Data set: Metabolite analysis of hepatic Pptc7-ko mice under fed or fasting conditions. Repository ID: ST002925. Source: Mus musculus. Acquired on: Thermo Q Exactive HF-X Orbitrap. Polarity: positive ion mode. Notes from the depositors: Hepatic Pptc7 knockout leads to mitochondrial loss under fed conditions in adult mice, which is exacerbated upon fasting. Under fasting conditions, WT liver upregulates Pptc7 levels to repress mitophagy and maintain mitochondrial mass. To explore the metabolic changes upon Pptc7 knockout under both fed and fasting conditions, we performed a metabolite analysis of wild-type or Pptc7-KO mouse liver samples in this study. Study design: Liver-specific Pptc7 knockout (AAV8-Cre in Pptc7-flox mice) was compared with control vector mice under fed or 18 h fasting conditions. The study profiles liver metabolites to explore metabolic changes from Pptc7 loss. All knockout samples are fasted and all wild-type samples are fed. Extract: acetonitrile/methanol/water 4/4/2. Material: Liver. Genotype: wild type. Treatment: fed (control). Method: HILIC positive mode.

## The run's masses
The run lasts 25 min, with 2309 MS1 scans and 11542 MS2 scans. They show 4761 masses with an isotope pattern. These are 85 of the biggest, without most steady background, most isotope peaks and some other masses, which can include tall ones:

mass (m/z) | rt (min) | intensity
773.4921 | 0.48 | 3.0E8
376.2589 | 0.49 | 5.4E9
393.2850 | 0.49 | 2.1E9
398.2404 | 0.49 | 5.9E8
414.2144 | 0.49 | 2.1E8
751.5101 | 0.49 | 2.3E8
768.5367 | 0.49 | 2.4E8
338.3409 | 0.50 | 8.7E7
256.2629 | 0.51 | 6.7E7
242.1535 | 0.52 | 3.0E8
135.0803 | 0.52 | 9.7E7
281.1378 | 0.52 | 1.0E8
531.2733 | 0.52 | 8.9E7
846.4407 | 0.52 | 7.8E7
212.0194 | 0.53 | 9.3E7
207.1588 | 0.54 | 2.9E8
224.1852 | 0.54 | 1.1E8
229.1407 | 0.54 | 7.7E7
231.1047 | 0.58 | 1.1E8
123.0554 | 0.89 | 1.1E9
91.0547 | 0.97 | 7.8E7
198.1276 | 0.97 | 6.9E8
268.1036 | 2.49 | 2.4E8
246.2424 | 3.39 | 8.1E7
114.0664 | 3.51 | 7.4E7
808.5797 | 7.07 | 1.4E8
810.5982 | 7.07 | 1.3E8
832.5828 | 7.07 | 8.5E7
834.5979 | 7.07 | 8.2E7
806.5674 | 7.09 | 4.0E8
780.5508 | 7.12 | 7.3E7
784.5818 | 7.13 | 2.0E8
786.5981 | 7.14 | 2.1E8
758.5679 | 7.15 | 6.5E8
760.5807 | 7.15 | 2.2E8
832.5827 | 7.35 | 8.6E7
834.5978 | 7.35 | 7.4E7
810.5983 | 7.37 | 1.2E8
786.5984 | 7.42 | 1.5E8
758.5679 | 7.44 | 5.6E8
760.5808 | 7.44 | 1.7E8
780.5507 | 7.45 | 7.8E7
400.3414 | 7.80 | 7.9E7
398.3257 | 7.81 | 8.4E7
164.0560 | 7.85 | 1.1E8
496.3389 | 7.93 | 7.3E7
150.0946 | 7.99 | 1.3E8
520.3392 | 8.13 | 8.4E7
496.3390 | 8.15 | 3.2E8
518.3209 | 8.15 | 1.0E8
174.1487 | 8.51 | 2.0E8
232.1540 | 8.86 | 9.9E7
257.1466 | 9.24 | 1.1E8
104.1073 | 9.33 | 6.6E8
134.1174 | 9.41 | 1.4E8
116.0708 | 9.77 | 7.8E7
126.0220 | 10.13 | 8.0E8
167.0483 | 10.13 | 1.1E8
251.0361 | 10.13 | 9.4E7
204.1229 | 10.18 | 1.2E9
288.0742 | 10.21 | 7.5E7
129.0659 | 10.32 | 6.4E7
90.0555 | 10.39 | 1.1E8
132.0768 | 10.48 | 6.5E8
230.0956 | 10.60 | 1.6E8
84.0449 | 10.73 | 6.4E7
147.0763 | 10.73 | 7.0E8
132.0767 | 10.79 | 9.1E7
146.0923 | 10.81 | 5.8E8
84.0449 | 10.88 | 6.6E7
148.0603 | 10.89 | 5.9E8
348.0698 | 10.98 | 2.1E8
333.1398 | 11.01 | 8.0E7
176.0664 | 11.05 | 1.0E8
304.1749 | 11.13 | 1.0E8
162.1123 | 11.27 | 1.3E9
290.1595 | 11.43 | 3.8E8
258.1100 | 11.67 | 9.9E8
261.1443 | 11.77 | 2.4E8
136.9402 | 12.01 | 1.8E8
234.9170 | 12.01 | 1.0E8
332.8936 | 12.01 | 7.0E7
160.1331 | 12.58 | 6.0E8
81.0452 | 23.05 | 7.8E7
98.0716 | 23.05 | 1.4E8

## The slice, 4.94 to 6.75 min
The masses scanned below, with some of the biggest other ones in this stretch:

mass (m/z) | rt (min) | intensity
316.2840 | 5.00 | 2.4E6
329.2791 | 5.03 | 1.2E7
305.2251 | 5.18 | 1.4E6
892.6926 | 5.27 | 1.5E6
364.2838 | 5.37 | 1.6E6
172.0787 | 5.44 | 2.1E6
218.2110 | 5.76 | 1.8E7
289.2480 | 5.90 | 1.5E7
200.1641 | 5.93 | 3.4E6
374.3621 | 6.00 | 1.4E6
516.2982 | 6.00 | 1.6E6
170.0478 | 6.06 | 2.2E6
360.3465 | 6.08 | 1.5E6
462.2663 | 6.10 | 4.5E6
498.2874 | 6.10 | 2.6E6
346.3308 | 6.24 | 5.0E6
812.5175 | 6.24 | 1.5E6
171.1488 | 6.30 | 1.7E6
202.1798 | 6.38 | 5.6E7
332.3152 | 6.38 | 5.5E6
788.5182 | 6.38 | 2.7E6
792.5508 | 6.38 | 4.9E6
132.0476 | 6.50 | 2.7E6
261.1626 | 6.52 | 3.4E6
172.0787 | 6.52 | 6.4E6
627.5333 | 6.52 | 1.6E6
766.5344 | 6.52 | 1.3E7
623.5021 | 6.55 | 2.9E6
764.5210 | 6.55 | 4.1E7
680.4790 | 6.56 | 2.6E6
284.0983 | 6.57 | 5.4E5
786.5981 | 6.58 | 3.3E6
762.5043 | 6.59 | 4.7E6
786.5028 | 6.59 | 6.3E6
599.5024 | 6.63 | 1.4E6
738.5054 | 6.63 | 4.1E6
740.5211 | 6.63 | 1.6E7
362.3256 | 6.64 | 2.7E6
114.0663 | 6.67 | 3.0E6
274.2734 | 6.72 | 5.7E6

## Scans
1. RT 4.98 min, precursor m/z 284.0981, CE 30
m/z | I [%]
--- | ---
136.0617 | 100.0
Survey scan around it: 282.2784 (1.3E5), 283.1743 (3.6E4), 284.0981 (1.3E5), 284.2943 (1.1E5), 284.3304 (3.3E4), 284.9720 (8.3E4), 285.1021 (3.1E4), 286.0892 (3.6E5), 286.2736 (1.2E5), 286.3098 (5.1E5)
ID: Likely formula C10H13N5O5 ([M+H]+, ion C10H14N5O5+). (p = 0.99) Class: Purine nucleosides.

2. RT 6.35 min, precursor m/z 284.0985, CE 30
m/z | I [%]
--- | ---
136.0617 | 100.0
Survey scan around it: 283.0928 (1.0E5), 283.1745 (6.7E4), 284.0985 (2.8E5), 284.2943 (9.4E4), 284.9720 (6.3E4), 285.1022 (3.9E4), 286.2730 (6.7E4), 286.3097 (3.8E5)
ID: Likely formula C10H13N5O5 ([M+H]+, ion C10H14N5O5+). (p = 0.96)

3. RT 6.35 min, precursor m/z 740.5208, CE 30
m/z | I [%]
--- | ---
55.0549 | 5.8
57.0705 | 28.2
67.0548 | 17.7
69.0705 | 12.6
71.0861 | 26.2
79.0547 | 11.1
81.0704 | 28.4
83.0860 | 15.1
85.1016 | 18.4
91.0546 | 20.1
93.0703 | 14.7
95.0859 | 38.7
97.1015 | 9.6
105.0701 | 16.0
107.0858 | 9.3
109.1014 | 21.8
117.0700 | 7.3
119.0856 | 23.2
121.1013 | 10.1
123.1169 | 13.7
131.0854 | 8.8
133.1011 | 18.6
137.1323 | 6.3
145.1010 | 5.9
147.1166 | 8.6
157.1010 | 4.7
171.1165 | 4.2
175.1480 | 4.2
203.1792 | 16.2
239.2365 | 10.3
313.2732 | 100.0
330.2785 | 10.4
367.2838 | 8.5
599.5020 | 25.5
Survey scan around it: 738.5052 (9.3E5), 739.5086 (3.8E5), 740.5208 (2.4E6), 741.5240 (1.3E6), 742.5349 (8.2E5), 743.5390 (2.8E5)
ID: [M+H]+ of C41H74NO8P. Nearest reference: PE 36:4; the fit is partial. Only the total of carbons and double bonds is known. Compound class: phosphatidylethanolamine.

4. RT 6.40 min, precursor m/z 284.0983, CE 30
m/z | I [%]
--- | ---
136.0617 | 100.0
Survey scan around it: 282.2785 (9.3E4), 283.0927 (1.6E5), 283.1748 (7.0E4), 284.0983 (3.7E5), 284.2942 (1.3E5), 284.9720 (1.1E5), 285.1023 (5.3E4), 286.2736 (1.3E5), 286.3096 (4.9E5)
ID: Likely formula C10H13N5O5 ([M+H]+, ion C10H14N5O5+). (p = 0.99) Class: Purine nucleosides.

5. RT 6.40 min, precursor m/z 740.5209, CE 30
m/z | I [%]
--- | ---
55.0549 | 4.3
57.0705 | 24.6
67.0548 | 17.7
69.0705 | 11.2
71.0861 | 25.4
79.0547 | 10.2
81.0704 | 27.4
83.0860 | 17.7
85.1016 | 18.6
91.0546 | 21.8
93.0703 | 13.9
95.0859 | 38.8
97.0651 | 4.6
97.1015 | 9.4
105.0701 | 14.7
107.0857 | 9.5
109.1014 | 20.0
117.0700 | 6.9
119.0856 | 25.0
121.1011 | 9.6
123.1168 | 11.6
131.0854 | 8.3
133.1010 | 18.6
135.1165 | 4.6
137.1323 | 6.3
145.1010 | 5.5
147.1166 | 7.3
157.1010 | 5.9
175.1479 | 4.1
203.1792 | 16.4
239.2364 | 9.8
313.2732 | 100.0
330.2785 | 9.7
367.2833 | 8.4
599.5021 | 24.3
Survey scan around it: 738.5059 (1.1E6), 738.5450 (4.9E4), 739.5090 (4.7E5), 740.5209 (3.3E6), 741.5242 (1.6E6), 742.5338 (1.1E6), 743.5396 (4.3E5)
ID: Ion formula C41H75NO8P+; adduct and structure open. (p = 1.00) Class: Glycerophospholipids.

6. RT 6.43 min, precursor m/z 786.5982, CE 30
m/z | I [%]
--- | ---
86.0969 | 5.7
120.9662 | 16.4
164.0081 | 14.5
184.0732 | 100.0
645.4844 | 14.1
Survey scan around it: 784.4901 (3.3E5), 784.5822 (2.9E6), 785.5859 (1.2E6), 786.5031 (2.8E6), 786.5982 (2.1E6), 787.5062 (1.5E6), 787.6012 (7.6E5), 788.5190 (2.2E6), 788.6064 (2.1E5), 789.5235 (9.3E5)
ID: Assigned product ions: 645.4844 C36H70O7P+, 184.0732 C5H15NO4P+, 86.0969 C5H12N+. Ion formula C44H85NO8P+; adduct and structure open. (p = 0.93) Class: Glycerophospholipids.

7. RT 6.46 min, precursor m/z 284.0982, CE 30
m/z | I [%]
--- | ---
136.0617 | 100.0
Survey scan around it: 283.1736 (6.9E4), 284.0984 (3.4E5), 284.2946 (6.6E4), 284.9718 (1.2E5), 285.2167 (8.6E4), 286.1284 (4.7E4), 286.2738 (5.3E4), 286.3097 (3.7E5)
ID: Likely formula C10H13N5O5 ([M+H]+, ion C10H14N5O5+). (p = 0.99) Class: Purine nucleosides.

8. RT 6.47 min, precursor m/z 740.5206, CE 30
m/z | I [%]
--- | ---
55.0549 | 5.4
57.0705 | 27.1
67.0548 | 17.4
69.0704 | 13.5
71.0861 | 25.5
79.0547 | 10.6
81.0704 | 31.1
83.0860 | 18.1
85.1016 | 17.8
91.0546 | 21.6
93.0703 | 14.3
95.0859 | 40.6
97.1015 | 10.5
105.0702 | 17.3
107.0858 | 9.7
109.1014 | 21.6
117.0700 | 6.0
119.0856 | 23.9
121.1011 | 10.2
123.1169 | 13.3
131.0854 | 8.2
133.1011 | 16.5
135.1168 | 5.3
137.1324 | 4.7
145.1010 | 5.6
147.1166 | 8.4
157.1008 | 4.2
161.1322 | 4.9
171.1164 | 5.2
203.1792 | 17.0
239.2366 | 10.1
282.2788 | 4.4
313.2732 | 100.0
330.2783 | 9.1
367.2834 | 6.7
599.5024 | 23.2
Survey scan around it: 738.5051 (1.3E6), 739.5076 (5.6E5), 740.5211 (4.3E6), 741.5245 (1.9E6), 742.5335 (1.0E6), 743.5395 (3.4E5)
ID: Level 3: C41H74NO8P | [M+H]+ | PE 36:4 or isomer. Only the total of carbons and double bonds is known. (phosphatidylethanolamine)

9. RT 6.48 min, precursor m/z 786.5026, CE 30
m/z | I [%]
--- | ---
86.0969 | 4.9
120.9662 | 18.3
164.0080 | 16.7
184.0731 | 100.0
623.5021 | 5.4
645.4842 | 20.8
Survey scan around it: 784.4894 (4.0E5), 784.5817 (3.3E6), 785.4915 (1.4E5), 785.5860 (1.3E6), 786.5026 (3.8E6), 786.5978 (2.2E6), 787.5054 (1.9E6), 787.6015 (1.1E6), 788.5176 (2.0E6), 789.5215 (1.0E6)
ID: Neutral losses: C2H8NO4P to 645.4842. Best ion formula, uncertain: C43H74NNaO8P+. (p = 0.77) Class: Glycerophospholipids.

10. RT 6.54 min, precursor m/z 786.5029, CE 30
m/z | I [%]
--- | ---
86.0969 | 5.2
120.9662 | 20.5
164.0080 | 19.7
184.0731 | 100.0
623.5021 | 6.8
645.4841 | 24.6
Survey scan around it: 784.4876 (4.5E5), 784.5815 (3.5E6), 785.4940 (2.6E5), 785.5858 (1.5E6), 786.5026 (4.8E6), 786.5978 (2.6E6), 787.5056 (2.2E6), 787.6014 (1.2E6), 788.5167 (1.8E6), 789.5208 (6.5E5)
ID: Neutral losses: C2H8NO4P to 645.4841. Peaks explained: 164.0080 C2H8NNaO4P+, 86.0969 C5H12N+. Best ion formula, uncertain: C43H74NNaO8P+. (p = 0.77) Class: Glycerophospholipids.

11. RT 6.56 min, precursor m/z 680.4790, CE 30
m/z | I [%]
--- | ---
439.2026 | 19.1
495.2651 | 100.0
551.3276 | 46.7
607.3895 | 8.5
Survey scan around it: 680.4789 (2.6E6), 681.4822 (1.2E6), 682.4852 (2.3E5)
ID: Assigned ions: 551.3276 C34H48O4P+, 495.2651 C30H40O4P+, 439.2026 C26H32O4P+. Tentatively Tris(2,4-di-tert-butylphenyl)phosphate, CC(C)(C)c1ccc(OP(=O)(Oc2ccc(C(C)(C)C)cc2C(C)(C)C)Oc2ccc(C(C)(C)C)cc2C(C)(C)C)c(C(C)(C)C)c1 or a related isomer (C42H63O4P, [M+NH4]+). (p = 0.63). Class: Organic phosphoric acids and derivatives.
Possible structures for C42H63O4P [M+NH4]+ (probability):
- Tris(2,4-di-tert-butylphenyl)phosphate, CC(C)(C)c1ccc(OP(=O)(Oc2ccc(C(C)(C)C)cc2C(C)(C)C)Oc2ccc(C(C)(C)C)cc2C(C)(C)C)c(C(C)(C)C)c1: 0.31
- other: 0.69

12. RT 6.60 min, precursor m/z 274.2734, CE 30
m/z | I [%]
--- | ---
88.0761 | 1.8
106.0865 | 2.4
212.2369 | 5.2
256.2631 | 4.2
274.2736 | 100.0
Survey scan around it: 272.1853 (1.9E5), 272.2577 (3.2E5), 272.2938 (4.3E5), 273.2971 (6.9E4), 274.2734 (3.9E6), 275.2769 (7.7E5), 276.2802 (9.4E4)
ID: Neutral losses: H2O to 256.2631. Likely formula C16H35NO2 ([M+H]+, ion C16H36NO2+). (p = 0.77).
Possible structures for C16H35NO2 [M+H]+ (probability):
- Lauryldiethanolamine, CCCCCCCCCCCCN(CCO)CCO: 0.32
- other: 0.68

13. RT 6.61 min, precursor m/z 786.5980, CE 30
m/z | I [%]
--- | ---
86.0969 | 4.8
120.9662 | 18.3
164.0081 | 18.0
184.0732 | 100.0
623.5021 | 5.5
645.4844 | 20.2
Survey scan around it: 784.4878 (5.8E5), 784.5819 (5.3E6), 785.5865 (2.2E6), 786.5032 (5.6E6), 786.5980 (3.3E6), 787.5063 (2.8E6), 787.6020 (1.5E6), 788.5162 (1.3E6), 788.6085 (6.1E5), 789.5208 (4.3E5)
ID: Ion formula C44H85NO8P+; adduct and structure open. (p = 0.93) Class: Glycerophospholipids.

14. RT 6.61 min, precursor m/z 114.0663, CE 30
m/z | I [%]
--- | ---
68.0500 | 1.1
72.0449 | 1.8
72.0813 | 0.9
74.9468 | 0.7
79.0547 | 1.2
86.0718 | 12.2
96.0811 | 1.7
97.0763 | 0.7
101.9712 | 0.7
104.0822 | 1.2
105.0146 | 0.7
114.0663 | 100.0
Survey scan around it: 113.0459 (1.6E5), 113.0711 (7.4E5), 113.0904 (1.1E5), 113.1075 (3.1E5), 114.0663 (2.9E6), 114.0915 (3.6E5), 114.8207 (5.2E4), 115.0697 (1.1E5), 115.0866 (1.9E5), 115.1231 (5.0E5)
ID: Neutral losses: CO to 86.0718. Assigned product ions: 86.0718 C3H8N3+, 72.0449 C3H6NO+. Tentatively Creatinine, CN1CC(=O)NC1=N or a related isomer (C4H7N3O, [M+H]+). (p = 0.53). Class: Carboxylic acids and derivatives.
Possible structures (probability):
- Creatinine, CN1CC(=O)NC1=N as [M+H]+: 0.27
- Creatine, CN(CC(=O)O)C(=N)N as [M+H-H2O]+: 0.07
- other: 0.66

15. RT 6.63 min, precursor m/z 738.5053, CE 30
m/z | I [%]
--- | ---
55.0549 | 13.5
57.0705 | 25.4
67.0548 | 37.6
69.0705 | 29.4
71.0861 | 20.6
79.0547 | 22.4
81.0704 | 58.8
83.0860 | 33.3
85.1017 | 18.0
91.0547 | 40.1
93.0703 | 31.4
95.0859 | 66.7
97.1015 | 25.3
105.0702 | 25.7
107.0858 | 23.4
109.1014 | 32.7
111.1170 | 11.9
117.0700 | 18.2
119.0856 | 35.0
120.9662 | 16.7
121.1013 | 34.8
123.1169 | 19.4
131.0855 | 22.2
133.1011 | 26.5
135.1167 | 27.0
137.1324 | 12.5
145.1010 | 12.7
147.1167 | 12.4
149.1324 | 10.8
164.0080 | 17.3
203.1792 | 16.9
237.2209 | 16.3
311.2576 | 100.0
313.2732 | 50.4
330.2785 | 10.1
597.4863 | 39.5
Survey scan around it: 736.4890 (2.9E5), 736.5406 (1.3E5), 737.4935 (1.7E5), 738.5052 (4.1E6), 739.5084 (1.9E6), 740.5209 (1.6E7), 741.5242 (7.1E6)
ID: Fragments are those of a phosphatidylethanolamine. Mass fits PE 36:5, C41H72NO8P, as [M+H]+. Sum composition; the individual chains are not resolved.

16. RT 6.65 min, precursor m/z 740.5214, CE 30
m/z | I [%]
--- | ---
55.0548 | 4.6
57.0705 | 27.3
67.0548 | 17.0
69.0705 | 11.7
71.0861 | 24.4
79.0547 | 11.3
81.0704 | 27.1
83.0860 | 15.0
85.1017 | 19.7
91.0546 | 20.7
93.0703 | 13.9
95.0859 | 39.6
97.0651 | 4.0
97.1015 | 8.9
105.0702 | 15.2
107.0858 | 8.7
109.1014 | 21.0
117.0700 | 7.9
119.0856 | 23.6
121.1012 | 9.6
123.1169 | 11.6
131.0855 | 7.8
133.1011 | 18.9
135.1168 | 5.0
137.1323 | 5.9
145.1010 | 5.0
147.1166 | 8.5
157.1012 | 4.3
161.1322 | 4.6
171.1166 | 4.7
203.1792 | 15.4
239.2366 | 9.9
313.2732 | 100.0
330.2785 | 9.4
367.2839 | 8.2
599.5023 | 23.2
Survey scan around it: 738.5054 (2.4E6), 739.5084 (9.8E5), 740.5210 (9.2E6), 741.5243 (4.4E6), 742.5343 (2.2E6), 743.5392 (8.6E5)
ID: Assigned product ions: 599.5023 C39H67O4+, 313.2732 C19H37O3+, 119.0856 C9H11+, 95.0859 C7H11+. Level 3: C41H74NO8P | [M+H]+ | PE 36:4 or isomer. Belongs to phosphatidylethanolamine.

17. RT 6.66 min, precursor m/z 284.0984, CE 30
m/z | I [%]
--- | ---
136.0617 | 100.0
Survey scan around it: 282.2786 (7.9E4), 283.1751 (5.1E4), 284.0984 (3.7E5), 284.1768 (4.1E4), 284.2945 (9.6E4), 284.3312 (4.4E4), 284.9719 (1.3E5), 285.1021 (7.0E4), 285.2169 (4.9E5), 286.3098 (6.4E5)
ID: Best ion formula, uncertain: C10H14N5O5+. (p = 0.73)

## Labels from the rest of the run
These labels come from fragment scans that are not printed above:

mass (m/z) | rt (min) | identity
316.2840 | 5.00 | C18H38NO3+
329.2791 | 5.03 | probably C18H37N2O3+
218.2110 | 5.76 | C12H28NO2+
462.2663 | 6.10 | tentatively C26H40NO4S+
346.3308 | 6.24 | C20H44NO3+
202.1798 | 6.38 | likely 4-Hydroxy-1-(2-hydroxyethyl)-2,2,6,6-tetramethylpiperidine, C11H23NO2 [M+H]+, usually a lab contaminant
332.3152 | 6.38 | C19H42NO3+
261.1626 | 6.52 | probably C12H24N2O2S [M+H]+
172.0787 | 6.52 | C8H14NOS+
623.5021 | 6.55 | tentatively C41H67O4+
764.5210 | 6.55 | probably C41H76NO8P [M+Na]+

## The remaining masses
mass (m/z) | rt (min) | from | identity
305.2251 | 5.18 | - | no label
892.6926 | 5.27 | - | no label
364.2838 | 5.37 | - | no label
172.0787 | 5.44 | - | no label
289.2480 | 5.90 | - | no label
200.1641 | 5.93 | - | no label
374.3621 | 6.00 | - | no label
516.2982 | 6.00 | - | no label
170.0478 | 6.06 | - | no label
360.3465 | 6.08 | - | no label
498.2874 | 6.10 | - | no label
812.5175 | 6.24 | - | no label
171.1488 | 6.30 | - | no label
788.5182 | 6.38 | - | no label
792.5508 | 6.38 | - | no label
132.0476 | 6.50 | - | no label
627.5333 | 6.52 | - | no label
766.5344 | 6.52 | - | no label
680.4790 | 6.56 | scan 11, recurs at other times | tentatively Tris(2,4-di-tert-butylphenyl)phosphate or an isomer, C42H63O4P [M+NH4]+, usually a lab contaminant (perhaps background, or a peak's tail)
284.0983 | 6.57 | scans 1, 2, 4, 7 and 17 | probably C10H13N5O5 [M+H]+
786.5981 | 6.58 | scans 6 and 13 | C44H85NO8P+
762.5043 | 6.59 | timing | probably [M+Na]+ of the molecule that gives 740.5211 (tentatively PE 36:4 or an isomer)
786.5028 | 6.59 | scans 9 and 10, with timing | tentatively C43H74NNaO8P+, though it may just be [M+2Na-H]+ of the molecule that gives 764.5210 (C41H76NO8P)
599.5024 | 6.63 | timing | probably an in-source fragment of the molecule that gives 740.5211 (tentatively PE 36:4 or an isomer)
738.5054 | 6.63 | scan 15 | PE 36:5, C41H72NO8P [M+H]+
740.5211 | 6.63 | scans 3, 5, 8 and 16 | tentatively PE 36:4 or an isomer, C41H74NO8P [M+H]+
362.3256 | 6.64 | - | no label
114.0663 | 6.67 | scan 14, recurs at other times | tentatively Creatinine or an isomer, C4H7N3O [M+H]+ (perhaps background, or a peak's tail)
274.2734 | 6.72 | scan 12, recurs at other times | probably C16H35NO2 [M+H]+ (perhaps background, or a peak's tail)

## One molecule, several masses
- At 6.63 min, 3 masses probably come from one molecule, tentatively PE 36:4 or an isomer (C41H74NO8P): 740.5211 [M+H]+, 762.5043 [M+Na]+ and 599.5024 fragment.